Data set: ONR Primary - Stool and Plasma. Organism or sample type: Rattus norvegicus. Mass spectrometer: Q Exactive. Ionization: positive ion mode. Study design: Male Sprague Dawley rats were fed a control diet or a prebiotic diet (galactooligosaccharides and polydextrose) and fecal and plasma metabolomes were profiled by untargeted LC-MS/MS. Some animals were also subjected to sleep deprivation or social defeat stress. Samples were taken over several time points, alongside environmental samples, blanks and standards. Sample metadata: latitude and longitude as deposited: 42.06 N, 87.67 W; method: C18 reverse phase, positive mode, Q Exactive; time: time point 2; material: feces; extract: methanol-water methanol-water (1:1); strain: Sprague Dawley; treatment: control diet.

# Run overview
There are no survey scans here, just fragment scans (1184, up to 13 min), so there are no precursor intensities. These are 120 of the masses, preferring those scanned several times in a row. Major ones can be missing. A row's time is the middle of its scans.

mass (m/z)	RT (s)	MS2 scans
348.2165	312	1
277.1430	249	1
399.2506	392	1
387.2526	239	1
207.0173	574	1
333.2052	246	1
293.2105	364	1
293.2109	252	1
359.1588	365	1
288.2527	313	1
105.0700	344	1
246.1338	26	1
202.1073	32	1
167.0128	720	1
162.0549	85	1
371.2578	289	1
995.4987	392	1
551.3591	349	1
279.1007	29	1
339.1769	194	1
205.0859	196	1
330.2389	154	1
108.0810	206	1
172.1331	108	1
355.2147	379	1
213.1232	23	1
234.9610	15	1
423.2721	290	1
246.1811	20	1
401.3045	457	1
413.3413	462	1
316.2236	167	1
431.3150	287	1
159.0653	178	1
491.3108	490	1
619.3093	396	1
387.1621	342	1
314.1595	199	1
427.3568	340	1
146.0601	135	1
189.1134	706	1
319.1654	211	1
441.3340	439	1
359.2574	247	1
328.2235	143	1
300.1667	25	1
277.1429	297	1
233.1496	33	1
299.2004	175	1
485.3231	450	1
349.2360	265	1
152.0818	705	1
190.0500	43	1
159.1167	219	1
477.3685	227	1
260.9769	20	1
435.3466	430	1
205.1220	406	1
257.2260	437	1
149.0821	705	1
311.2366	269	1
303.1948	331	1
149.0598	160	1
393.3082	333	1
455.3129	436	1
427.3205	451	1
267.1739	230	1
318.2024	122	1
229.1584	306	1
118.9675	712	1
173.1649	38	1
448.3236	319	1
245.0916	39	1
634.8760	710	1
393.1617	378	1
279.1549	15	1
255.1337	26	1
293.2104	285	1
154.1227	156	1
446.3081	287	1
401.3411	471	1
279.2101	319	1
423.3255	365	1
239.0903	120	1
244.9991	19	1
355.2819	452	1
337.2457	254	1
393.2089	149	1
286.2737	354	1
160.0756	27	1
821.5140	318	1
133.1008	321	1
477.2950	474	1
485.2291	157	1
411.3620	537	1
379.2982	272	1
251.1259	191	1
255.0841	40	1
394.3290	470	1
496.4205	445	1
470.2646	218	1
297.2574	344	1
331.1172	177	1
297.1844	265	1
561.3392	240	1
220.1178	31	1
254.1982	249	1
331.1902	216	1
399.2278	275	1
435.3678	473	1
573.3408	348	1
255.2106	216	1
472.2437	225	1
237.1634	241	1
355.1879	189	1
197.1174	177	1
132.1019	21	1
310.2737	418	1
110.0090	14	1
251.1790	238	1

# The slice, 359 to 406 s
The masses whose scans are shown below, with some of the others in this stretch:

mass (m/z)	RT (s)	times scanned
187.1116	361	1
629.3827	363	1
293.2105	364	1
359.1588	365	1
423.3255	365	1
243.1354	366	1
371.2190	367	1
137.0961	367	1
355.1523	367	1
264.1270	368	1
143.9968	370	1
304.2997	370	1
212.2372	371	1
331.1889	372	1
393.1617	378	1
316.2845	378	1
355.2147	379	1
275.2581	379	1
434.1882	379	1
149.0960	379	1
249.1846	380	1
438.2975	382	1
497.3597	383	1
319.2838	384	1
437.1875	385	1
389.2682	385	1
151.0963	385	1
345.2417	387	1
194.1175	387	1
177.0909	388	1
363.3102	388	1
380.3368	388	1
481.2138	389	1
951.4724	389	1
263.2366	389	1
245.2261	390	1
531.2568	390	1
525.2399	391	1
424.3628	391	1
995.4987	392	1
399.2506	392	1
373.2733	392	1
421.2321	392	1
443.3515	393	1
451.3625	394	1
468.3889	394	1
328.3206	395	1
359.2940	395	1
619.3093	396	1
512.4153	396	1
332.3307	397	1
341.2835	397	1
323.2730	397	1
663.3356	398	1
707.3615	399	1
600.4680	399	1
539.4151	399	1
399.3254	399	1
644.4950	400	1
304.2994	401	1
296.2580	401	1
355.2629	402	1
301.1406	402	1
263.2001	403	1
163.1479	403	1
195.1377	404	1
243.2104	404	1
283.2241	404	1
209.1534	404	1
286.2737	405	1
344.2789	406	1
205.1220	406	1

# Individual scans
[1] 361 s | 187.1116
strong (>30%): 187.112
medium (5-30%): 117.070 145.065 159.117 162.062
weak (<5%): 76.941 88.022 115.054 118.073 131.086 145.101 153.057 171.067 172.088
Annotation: The ion is C13H15O+.
Peak assignments:
115.054 C9H7+ (C4H8O lost)
117.070 C9H9+ (C4H6O lost)
131.086 C10H11+ (C3H4O lost)
145.065 C10H9O+ (C3H6 lost)
145.101 C11H13+ (C2H2O lost)
159.117 C12H15+ (CO lost)
172.088 C12H12O+•
187.112 precursor

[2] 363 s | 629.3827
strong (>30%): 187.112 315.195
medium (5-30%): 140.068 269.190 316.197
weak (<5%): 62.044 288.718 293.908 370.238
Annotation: The ion is C40H53O6+. Likely class: Prenol lipids.
Peak assignments:
187.112 C13H15O+
269.190 C19H25O+
315.195 C20H27O3+

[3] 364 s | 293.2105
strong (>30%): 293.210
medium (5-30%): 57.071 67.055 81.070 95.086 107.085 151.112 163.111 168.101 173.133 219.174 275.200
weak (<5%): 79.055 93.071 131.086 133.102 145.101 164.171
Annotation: The ion is C18H29O3+.
Peak assignments:
57.071 C4H9+
67.055 C5H7+
79.055 C6H7+
81.070 C6H9+
93.071 C7H9+
95.086 C7H11+ (C11H18O3 lost)
107.085 C8H11+ (C10H18O3 lost)
131.086 C10H11+ (C8H18O3 lost)
133.102 C10H13+ (C8H16O3 lost)
145.101 C11H13+ (C7H16O3 lost)
151.112 C10H15O+ (C8H14O2 lost)
163.111 C11H15O+ (C7H14O2 lost)
173.133 C13H17+ (C5H12O3 lost)
219.174 C15H23O+ (C3H6O2 lost)
275.200 C18H27O2+ (H2O lost)
293.210 precursor

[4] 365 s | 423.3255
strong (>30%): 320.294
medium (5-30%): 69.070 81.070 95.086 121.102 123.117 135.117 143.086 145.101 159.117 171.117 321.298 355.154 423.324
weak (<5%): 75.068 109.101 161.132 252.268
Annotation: The ion is C29H43O2+. A better scan would help confirm this. Much of the strong signal is not assigned to this ion.

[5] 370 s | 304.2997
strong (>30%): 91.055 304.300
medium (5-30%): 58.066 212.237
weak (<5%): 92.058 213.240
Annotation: [M]+ of C21H38N: Benzododecinium, CCCCCCCCCCCC[N+](C)(C)Cc1ccccc1, or an isomer much like it. Likely class: Benzene and substituted derivatives.
Peak assignments:
58.066 C3H8N+
91.055 C7H7+
212.237 C14H30N+ (C7H8 lost)
304.300 precursor

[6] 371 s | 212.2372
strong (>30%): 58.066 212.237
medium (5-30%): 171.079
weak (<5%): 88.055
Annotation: Ion C14H30N+, likely [M+H]+ of C14H29N; structure open.
Peak assignments:
58.066 C3H8N+ (C11H22 lost)
212.237 precursor

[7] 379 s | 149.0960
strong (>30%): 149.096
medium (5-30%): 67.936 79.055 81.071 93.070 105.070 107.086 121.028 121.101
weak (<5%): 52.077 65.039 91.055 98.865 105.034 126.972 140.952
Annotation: The ion is C10H13O+.
Peak assignments:
65.039 C5H5+ (C5H8O lost)
79.055 C6H7+ (C4H6O lost)
81.071 C6H9+ (C4H4O lost)
91.055 C7H7+ (C3H6O lost)
93.070 C7H9+ (C3H4O lost)
105.034 C7H5O+ (C3H8 lost)
105.070 C8H9+ (C2H4O lost)
107.086 C8H11+ (C2H2O lost)
121.101 C9H13+ (CO lost)
149.096 precursor

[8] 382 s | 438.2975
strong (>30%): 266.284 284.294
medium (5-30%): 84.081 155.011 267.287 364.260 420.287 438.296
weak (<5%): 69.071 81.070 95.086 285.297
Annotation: Tentative: LPE O-16:1 (C21H44NO6P, [M+H]+). Double-bond position and branching are not determined. Belongs to ether lysophosphatidylethanolamine.
Peak assignments:
81.070 C6H9+
84.081 C5H10N+
95.086 C7H11+
155.011 C3H8O5P+
266.284 C18H36N+ (C3H9O6P lost)
284.294 C18H38NO+ (C3H7O5P lost)
420.287 C21H43NO5P+ (H2O lost)
438.296 precursor

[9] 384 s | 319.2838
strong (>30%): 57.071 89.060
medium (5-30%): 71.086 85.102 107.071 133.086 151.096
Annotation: [M+H]+ of Triethylene Glycol Monododecyl Ether (C18H38O4); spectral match. CCCCCCCCCCCCOCCOCCOCCO Chain, branch and double-bond positions are not determined.
Peak assignments:
57.071 C4H9+
71.086 C5H11+
85.102 C6H13+
107.071 C4H11O3+
151.096 C6H15O4+ (C12H24 lost)

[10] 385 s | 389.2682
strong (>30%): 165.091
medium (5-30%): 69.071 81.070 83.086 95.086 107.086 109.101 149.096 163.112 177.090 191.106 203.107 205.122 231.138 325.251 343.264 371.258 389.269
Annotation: The ion is C24H37O4+. Likely class: Prenol lipids.
Peak assignments:
69.071 C5H9+
81.070 C6H9+
83.086 C6H11+
95.086 C7H11+
107.086 C8H11+
109.101 C8H13+
149.096 C10H13O+
163.112 C11H15O+
165.091 C10H13O2+
177.090 C11H13O2+
191.106 C12H15O2+ (C12H22O2 lost)
203.107 C13H15O2+ (C11H22O2 lost)
205.122 C13H17O2+ (C11H20O2 lost)
231.138 C15H19O2+ (C9H18O2 lost)
343.264 C23H35O2+ (CH2O2 lost)
371.258 C24H35O3+ (H2O lost)
389.269 precursor

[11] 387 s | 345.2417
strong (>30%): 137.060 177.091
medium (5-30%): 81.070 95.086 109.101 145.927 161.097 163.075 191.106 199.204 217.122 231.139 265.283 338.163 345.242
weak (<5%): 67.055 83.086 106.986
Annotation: The ion is C22H33O3+.
Peak assignments:
67.055 C5H7+
81.070 C6H9+
83.086 C6H11+
95.086 C7H11+
109.101 C8H13+
137.060 C8H9O2+
161.097 C11H13O+ (C11H20O2 lost)
163.075 C10H11O2+ (C12H22O lost)
177.091 C11H13O2+ (C11H20O lost)
191.106 C12H15O2+ (C10H18O lost)
217.122 C14H17O2+ (C8H16O lost)
231.139 C15H19O2+ (C7H14O lost)
345.242 precursor

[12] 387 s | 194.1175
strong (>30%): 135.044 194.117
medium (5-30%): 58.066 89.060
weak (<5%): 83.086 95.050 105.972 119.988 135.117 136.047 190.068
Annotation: The ion is C11H16NO2+.
Ranked candidates for C11H16NO2 [M]+:
(4-carboxyphenyl)methyl-trimethylazanium, C[N+](C)(C)Cc1ccc(C(=O)O)cc1 (0.15)
none of these (0.85)
Peak assignments:
58.066 C3H8N+ (C8H8O2 lost)
135.044 C8H7O2+ (C3H9N lost)
135.117 C10H15+ (CHNO2 lost)
194.117 precursor

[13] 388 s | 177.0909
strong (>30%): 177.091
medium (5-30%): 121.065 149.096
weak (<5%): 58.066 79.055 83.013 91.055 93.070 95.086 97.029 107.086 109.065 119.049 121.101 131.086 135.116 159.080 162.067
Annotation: The ion is C11H13O2+. Possibly formed in the source.
Peak assignments:
79.055 C6H7+ (C5H6O2 lost)
83.013 C4H3O2+ (C7H10 lost)
91.055 C7H7+ (C4H6O2 lost)
93.070 C7H9+ (C4H4O2 lost)
95.086 C7H11+ (C4H2O2 lost)
97.029 C5H5O2+ (C6H8 lost)
107.086 C8H11+ (C3H2O2 lost)
109.065 C7H9O+ (C4H4O lost)
119.049 C8H7O+ (C3H6O lost)
121.065 C8H9O+ (C3H4O lost)
121.101 C9H13+ (C2O2 lost)
131.086 C10H11+ (CH2O2 lost)
149.096 C10H13O+ (CO lost)
159.080 C11H11O+ (H2O lost)
162.067 C10H10O2+•
177.091 precursor

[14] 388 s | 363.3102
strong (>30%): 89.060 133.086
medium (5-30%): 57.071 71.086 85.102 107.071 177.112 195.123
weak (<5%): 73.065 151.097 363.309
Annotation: [M+H]+ of 3,6,9,12-Tetraoxatetracosan-1-ol (C20H42O5); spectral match. CCCCCCCCCCCCOCCOCCOCCOCCO Chain isomers are possible.
Peak assignments:
57.071 C4H9+
71.086 C5H11+
73.065 C4H9O+
85.102 C6H13+
107.071 C4H11O3+
151.097 C6H15O4+
195.123 C8H19O5+ (C12H24 lost)
363.309 precursor

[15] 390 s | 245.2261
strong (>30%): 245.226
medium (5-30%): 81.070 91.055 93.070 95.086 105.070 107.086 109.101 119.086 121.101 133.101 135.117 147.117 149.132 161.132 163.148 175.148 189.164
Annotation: The ion is C18H29+.
Peak assignments:
81.070 C6H9+ (C12H20 lost)
91.055 C7H7+ (C11H22 lost)
93.070 C7H9+ (C11H20 lost)
95.086 C7H11+ (C11H18 lost)
105.070 C8H9+ (C10H20 lost)
107.086 C8H11+ (C10H18 lost)
109.101 C8H13+ (C10H16 lost)
119.086 C9H11+ (C9H18 lost)
121.101 C9H13+ (C9H16 lost)
133.101 C10H13+ (C8H16 lost)
135.117 C10H15+ (C8H14 lost)
147.117 C11H15+ (C7H14 lost)
149.132 C11H17+ (C7H12 lost)
161.132 C12H17+ (C6H12 lost)
163.148 C12H19+ (C6H10 lost)
175.148 C13H19+ (C5H10 lost)
189.164 C14H21+ (C4H8 lost)
245.226 precursor

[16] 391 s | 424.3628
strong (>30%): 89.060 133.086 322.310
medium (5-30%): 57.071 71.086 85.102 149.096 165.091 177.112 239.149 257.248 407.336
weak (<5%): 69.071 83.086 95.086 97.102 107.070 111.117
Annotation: The ion is C22H50NO6+. Likely class: Organooxygen compounds.
Peak assignments:
57.071 C4H9+
69.071 C5H9+
71.086 C5H11+
85.102 C6H13+
97.102 C7H13+
107.070 C4H11O3+
149.096 C10H13O+
165.091 C10H13O2+
239.149 C10H23O6+ (C12H27N lost)
322.310 C21H40NO+
407.336 C22H47O6+ (NH3 lost)

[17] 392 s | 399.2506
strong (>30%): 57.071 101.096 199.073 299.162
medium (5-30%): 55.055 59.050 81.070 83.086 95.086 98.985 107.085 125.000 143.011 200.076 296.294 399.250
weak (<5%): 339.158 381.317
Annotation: [M+H]+ of C18H39O7P: Tri(butoxyethyl)phosphate, CCCCOCCOP(=O)(OCCOCCCC)OCCOCCCC. Likely class: Organic phosphoric acids and derivatives.
Ranked candidates for C18H39O7P [M+H]+:
Tri(butoxyethyl)phosphate, CCCCOCCOP(=O)(OCCOCCCC)OCCOCCCC (0.95)
none of these (0.05)
Peak assignments:
55.055 C4H7+
57.071 C4H9+ (*CCCC)
59.050 C3H7O+
81.070 C6H9+
83.086 C6H11+
95.086 C7H11+
98.985 H4O4P+
101.096 C6H13O+ (*CCOCCCC)
107.085 C8H11+
125.000 C2H6O4P+
143.011 C2H8O5P+
199.073 C6H16O5P+
299.162 C12H28O6P+ (*OP(=O)(OCCOCCCC)OCCOCCCC)
399.250 precursor

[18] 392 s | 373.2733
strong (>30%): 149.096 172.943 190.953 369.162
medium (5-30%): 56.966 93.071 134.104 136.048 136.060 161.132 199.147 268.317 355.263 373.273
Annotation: Ion formula probably C24H37O3+. Much of the strong signal is not assigned to this ion.

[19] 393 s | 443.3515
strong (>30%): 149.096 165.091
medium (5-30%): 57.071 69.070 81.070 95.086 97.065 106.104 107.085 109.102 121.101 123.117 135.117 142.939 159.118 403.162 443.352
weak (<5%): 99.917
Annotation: The ion is C29H47O3+. Likely class: Prenol lipids.
Peak assignments:
57.071 C4H9+
69.070 C5H9+
81.070 C6H9+
95.086 C7H11+
97.065 C6H9O+
107.085 C8H11+
109.102 C8H13+
121.101 C9H13+
123.117 C9H15+
135.117 C10H15+
149.096 C10H13O+
159.118 C12H15+
165.091 C10H13O2+
443.352 precursor

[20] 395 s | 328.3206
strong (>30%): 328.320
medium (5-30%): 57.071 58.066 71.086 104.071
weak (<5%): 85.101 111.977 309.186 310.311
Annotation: Likely carboxymethyl-hexadecyl-dimethylazanium, CCCCCCCCCCCCCCCC[N+](C)(C)CC(=O)[O-] or a close isomer (C20H41NO2, [M+H]+). Likely class: Carboxylic acids and derivatives.
Peak assignments:
57.071 C4H9+
58.066 C3H8N+
71.086 C5H11+
85.101 C6H13+
104.071 C4H10NO2+
310.311 C20H40NO+ (H2O lost)
328.320 precursor

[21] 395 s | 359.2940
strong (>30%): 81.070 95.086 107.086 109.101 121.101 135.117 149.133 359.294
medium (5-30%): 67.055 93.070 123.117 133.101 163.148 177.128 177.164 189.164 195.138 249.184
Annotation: C24H40O3, seen as [M+H-H2O]+. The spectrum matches Lithocholic acid, CC(CCC(=O)O)C1CCC2C3CCC4CC(O)CCC4(C)C3CCC12C (MSI level 2). Class: Steroids and steroid derivatives.
Peak assignments:
67.055 C5H7+
81.070 C6H9+
93.070 C7H9+
95.086 C7H11+
107.086 C8H11+
109.101 C8H13+
121.101 C9H13+
123.117 C9H15+
133.101 C10H13+
135.117 C10H15+
149.133 C11H17+
163.148 C12H19+ (C12H20O2 lost)
177.128 C12H17O+ (C12H22O lost)
177.164 C13H21+ (C11H18O2 lost)
189.164 C14H21+ (C10H18O2 lost)
195.138 C12H19O2+ (C12H20 lost)
249.184 C16H25O2+ (C8H14 lost)
359.294 precursor

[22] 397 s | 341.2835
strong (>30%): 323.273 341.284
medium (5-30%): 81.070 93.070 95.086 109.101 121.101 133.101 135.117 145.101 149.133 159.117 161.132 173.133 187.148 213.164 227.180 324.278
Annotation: Appears at about the same time as scan 21, and together they fit one molecule, C24H40O3, as [M+H-H2O]+ there and [M+H-2H2O]+ here. The ion is then C24H37O+.
Ranked candidates:
CC(CCC=O)C1CCC2C3CCC4CC(O)CCC4(C)C3=CCC12C as [M+H-H2O]+ (0.04)
CC(=O)CCCC1CCC2C3CC=C4CC(O)CCC4(C)C3CCC12C as [M+H-H2O]+ (0.03)
Lithocholic acid, CC(CCC(=O)O)C1CCC2C3CCC4CC(O)CCC4(C)C3CCC12C as [M+H-2H2O]+ (0.03)
none of these (0.90)
Peak assignments:
81.070 C6H9+
93.070 C7H9+
95.086 C7H11+
109.101 C8H13+
121.101 C9H13+
133.101 C10H13+
135.117 C10H15+
145.101 C11H13+ (C13H24O lost)
149.133 C11H17+ (C13H20O lost)
159.117 C12H15+ (C12H22O lost)
161.132 C12H17+ (C12H20O lost)
173.133 C13H17+ (C11H20O lost)
187.148 C14H19+ (C10H18O lost)
213.164 C16H21+ (C8H16O lost)
227.180 C17H23+ (C7H14O lost)
323.273 C24H35+ (H2O lost)
341.284 precursor

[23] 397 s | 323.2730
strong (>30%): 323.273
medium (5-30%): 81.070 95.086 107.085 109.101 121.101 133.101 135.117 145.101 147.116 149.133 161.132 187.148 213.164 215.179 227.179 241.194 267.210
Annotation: The ion is C24H35+.
Peak assignments:
81.070 C6H9+
95.086 C7H11+
107.085 C8H11+
109.101 C8H13+
121.101 C9H13+
133.101 C10H13+ (C14H22 lost)
135.117 C10H15+ (C14H20 lost)
145.101 C11H13+ (C13H22 lost)
147.116 C11H15+ (C13H20 lost)
149.133 C11H17+ (C13H18 lost)
161.132 C12H17+ (C12H18 lost)
187.148 C14H19+ (C10H16 lost)
213.164 C16H21+ (C8H14 lost)
215.179 C16H23+ (C8H12 lost)
227.179 C17H23+ (C7H12 lost)
241.194 C18H25+ (C6H10 lost)
267.210 C20H27+ (C4H8 lost)
323.273 precursor

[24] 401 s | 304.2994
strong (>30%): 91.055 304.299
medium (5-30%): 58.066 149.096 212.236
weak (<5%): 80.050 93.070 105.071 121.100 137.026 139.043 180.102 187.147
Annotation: [M]+ of C21H38N: Benzododecinium, CCCCCCCCCCCC[N+](C)(C)Cc1ccccc1, or an isomer much like it. Likely class: Benzene and substituted derivatives.
Peak assignments:
58.066 C3H8N+
80.050 C5H6N+
91.055 C7H7+
93.070 C7H9+
105.071 C8H9+ (C13H29N lost)
121.100 C9H13+ (C12H25N lost)
304.299 precursor

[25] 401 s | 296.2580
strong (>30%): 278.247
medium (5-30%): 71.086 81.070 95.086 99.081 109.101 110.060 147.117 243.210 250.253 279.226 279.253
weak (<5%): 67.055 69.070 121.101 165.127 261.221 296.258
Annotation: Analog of FA 18:2;O; mass difference -0.9840, +HN -O. Formula C18H33NO2, [M+H]+. Treat the relationship as a lead only.
Peak assignments:
67.055 C5H7+
69.070 C5H9+
71.086 C5H11+
81.070 C6H9+
95.086 C7H11+
99.081 C6H11O+ (C12H23NO lost)
109.101 C8H13+ (C10H21NO2 lost)
121.101 C9H13+ (C9H21NO2 lost)
147.117 C11H15+
165.127 C11H17O+ (C7H17NO lost)
261.221 C18H29O+ (H2O + NH3 lost)
278.247 C18H32NO+ (H2O lost)
296.258 precursor

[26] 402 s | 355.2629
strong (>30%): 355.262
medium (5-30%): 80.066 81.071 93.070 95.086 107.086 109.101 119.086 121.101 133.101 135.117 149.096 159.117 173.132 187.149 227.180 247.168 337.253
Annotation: The ion is C24H35O2+. Likely class: Steroids and steroid derivatives.
Peak assignments:
81.071 C6H9+
93.070 C7H9+
95.086 C7H11+
107.086 C8H11+
109.101 C8H13+
119.086 C9H11+
121.101 C9H13+
133.101 C10H13+
135.117 C10H15+
149.096 C10H13O+
159.117 C12H15+ (C12H20O2 lost)
173.132 C13H17+ (C11H18O2 lost)
187.149 C14H19+ (C10H16O2 lost)
227.180 C17H23+ (C7H12O2 lost)
337.253 C24H33O+ (H2O lost)
355.262 precursor

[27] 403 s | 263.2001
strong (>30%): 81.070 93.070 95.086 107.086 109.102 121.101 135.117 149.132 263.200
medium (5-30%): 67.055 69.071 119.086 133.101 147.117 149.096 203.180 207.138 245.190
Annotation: The ion is C17H27O2+.
Peak assignments:
67.055 C5H7+ (C12H20O2 lost)
69.071 C5H9+ (C12H18O2 lost)
81.070 C6H9+ (C11H18O2 lost)
93.070 C7H9+ (C10H18O2 lost)
95.086 C7H11+ (C10H16O2 lost)
107.086 C8H11+ (C9H16O2 lost)
109.102 C8H13+ (C9H14O2 lost)
119.086 C9H11+ (C8H16O2 lost)
121.101 C9H13+ (C8H14O2 lost)
133.101 C10H13+ (C7H14O2 lost)
135.117 C10H15+ (C7H12O2 lost)
147.117 C11H15+ (C6H12O2 lost)
149.096 C10H13O+ (C7H14O lost)
149.132 C11H17+ (C6H10O2 lost)
203.180 C15H23+ (C2H4O2 lost)
207.138 C13H19O2+ (C4H8 lost)
245.190 C17H25O+ (H2O lost)
263.200 precursor

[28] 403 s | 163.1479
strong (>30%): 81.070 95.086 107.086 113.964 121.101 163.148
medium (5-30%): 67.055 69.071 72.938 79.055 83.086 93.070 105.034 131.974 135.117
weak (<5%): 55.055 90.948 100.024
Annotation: The ion is C12H19+.
Peak assignments:
55.055 C4H7+ (C8H12 lost)
67.055 C5H7+ (C7H12 lost)
69.071 C5H9+ (C7H10 lost)
79.055 C6H7+ (C6H12 lost)
81.070 C6H9+ (C6H10 lost)
83.086 C6H11+ (C6H8 lost)
93.070 C7H9+ (C5H10 lost)
95.086 C7H11+ (C5H8 lost)
107.086 C8H11+ (C4H8 lost)
121.101 C9H13+ (C3H6 lost)
135.117 C10H15+ (C2H4 lost)
163.148 precursor

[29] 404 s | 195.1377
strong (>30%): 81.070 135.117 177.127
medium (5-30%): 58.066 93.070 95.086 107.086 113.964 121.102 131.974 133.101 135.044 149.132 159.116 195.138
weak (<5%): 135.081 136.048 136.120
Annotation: The ion is C12H19O2+. Likely class: Lactones.
Peak assignments:
81.070 C6H9+ (C6H10O2 lost)
93.070 C7H9+ (C5H10O2 lost)
95.086 C7H11+ (C5H8O2 lost)
107.086 C8H11+ (C4H8O2 lost)
121.102 C9H13+ (C3H6O2 lost)
133.101 C10H13+ (C2H6O2 lost)
135.081 C9H11O+ (C3H8O lost)
135.117 C10H15+ (C2H4O2 lost)
149.132 C11H17+ (CH2O2 lost)
159.116 C12H15+ (2 H2O lost)
177.127 C12H17O+ (H2O lost)
195.138 precursor

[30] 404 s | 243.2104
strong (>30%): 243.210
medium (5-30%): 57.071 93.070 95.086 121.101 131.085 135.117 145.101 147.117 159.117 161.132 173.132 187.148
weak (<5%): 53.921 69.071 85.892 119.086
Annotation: The ion is C18H27+.
Peak assignments:
57.071 C4H9+ (C14H18 lost)
69.071 C5H9+ (C13H18 lost)
93.070 C7H9+ (C11H18 lost)
95.086 C7H11+ (C11H16 lost)
119.086 C9H11+ (C9H16 lost)
121.101 C9H13+ (C9H14 lost)
131.085 C10H11+ (C8H16 lost)
135.117 C10H15+ (C8H12 lost)
145.101 C11H13+ (C7H14 lost)
147.117 C11H15+ (C7H12 lost)
159.117 C12H15+ (C6H12 lost)
161.132 C12H17+ (C6H10 lost)
173.132 C13H17+ (C5H10 lost)
187.148 C14H19+ (C4H8 lost)
243.210 precursor

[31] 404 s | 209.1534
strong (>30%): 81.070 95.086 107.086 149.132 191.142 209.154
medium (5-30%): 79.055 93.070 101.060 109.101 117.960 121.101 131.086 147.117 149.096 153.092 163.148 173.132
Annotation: The ion is C13H21O2+.
Peak assignments:
79.055 C6H7+ (C7H14O2 lost)
81.070 C6H9+ (C7H12O2 lost)
93.070 C7H9+ (C6H12O2 lost)
95.086 C7H11+ (C6H10O2 lost)
101.060 C5H9O2+ (C8H12 lost)
107.086 C8H11+ (C5H10O2 lost)
109.101 C8H13+ (C5H8O2 lost)
121.101 C9H13+ (C4H8O2 lost)
131.086 C10H11+
147.117 C11H15+ (C2H6O2 lost)
149.096 C10H13O+ (C3H8O lost)
149.132 C11H17+ (C2H4O2 lost)
153.092 C9H13O2+ (C4H8 lost)
163.148 C12H19+ (CH2O2 lost)
173.132 C13H17+ (2 H2O lost)
191.142 C13H19O+ (H2O lost)
209.154 precursor

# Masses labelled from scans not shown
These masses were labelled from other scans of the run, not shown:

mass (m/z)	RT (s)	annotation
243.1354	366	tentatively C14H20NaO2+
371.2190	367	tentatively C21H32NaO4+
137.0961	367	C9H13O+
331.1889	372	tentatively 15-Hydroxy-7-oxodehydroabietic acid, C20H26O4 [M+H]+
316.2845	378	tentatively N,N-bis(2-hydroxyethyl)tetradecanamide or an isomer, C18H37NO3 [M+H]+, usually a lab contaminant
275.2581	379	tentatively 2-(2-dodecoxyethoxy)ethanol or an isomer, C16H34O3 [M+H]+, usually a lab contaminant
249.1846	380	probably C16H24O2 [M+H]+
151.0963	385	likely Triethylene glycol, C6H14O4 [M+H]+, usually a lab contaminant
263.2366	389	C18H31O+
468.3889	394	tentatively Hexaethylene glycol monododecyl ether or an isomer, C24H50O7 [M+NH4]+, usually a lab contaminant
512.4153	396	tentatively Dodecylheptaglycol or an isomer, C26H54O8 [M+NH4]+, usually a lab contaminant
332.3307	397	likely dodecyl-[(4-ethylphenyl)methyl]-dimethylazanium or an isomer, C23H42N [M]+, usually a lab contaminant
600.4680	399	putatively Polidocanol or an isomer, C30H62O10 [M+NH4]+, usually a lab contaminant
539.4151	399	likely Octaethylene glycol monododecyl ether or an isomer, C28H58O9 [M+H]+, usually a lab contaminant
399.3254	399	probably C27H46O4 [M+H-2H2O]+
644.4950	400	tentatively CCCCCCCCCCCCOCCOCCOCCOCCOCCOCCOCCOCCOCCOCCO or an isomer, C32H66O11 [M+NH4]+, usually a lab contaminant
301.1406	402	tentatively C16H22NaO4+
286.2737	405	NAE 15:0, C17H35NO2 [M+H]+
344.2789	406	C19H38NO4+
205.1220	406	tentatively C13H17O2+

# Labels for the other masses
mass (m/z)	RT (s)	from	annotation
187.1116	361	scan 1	C13H15O+
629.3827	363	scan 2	C40H53O6+
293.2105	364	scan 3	C18H29O3+
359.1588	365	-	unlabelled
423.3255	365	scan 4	probably C29H43O2+ (the spectrum may be mixed)
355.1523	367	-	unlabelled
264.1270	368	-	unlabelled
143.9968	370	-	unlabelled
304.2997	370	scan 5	Benzododecinium or an isomer, C21H38N [M]+, usually a lab contaminant
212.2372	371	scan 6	probably C14H29N [M+H]+
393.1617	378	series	likely an ethoxylated polymer, in a series with steps of C2H4O
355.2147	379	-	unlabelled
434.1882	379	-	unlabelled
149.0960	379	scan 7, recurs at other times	C10H13O+ (perhaps background, or a peak's tail)
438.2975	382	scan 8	tentatively LPE O-16:1 or an isomer, C21H44NO6P [M+H]+
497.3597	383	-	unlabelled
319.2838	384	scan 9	putatively Triethylene Glycol Monododecyl Ether or an isomer, C18H38O4 [M+H]+, usually a lab contaminant
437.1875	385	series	likely an ethoxylated polymer, in a series with steps of C2H4O
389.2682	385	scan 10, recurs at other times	C24H37O4+ (perhaps background, or a peak's tail)
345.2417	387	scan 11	C22H33O3+
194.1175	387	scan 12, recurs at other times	C11H16NO2+ (perhaps background, or a peak's tail)
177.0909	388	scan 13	C11H13O2+
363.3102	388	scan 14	putatively 3,6,9,12-Tetraoxatetracosan-1-ol or an isomer, C20H42O5 [M+H]+, usually a lab contaminant
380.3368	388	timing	probably [M+NH4]+ of the molecule that gives 363.3102 (putatively 3,6,9,12-Tetraoxatetracosan-1-ol or an isomer), usually a lab contaminant
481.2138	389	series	likely an ethoxylated polymer, in a series with steps of C2H4O
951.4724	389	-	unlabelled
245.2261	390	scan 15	C18H29+
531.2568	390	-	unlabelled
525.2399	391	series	likely an ethoxylated polymer, in a series with steps of C2H4O
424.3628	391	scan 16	C22H50NO6+, in a PEG-type series, so probably a contaminant
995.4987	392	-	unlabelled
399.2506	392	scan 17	Tri(butoxyethyl)phosphate, C18H39O7P [M+H]+, usually a lab contaminant
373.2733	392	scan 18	tentatively C24H37O3+ (the spectrum may be mixed)
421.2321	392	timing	probably [M+Na]+ of the molecule that gives 399.2506 (Tri(butoxyethyl)phosphate), usually a lab contaminant
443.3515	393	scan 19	C29H47O3+
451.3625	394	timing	probably [M+H]+ of the molecule that gives 468.3889 (tentatively Hexaethylene glycol monododecyl ether or an isomer), usually a lab contaminant
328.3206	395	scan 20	likely carboxymethyl-hexadecyl-dimethylazanium or an isomer, C20H41NO2 [M+H]+, usually a lab contaminant
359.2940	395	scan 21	putatively Lithocholic acid, C24H40O3 [M+H-H2O]+
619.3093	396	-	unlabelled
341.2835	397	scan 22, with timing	probably [M+H-2H2O]+ of the molecule that gives 359.2940 (putatively Lithocholic acid)
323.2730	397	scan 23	C24H35+
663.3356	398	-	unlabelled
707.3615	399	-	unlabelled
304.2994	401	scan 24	Benzododecinium or an isomer, C21H38N [M]+, usually a lab contaminant
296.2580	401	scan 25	probably C18H33NO2 [M+H]+
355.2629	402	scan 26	C24H35O2+
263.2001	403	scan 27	C17H27O2+
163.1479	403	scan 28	C12H19+
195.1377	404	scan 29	C12H19O2+
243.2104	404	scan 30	C18H27+
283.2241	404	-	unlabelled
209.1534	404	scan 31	C13H21O2+

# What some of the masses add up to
- At 388 s, 2 masses probably come from one molecule, putatively 3,6,9,12-Tetraoxatetracosan-1-ol or an isomer (C20H42O5), usually a lab contaminant: 363.3102 [M+H]+ and 380.3368 [M+NH4]+.
- At 392 s, 2 masses probably come from one molecule, Tri(butoxyethyl)phosphate (C18H39O7P), usually a lab contaminant: 399.2506 [M+H]+ and 421.2321 [M+Na]+.
- At 394 s, 2 masses probably come from one molecule, tentatively Hexaethylene glycol monododecyl ether or an isomer (C24H50O7), usually a lab contaminant: 468.3889 [M+NH4]+ and 451.3625 [M+H]+.
- At 395 s, 2 masses probably come from one molecule, putatively Lithocholic acid (C24H40O3): 359.2940 [M+H-H2O]+ and 341.2835 [M+H-2H2O]+.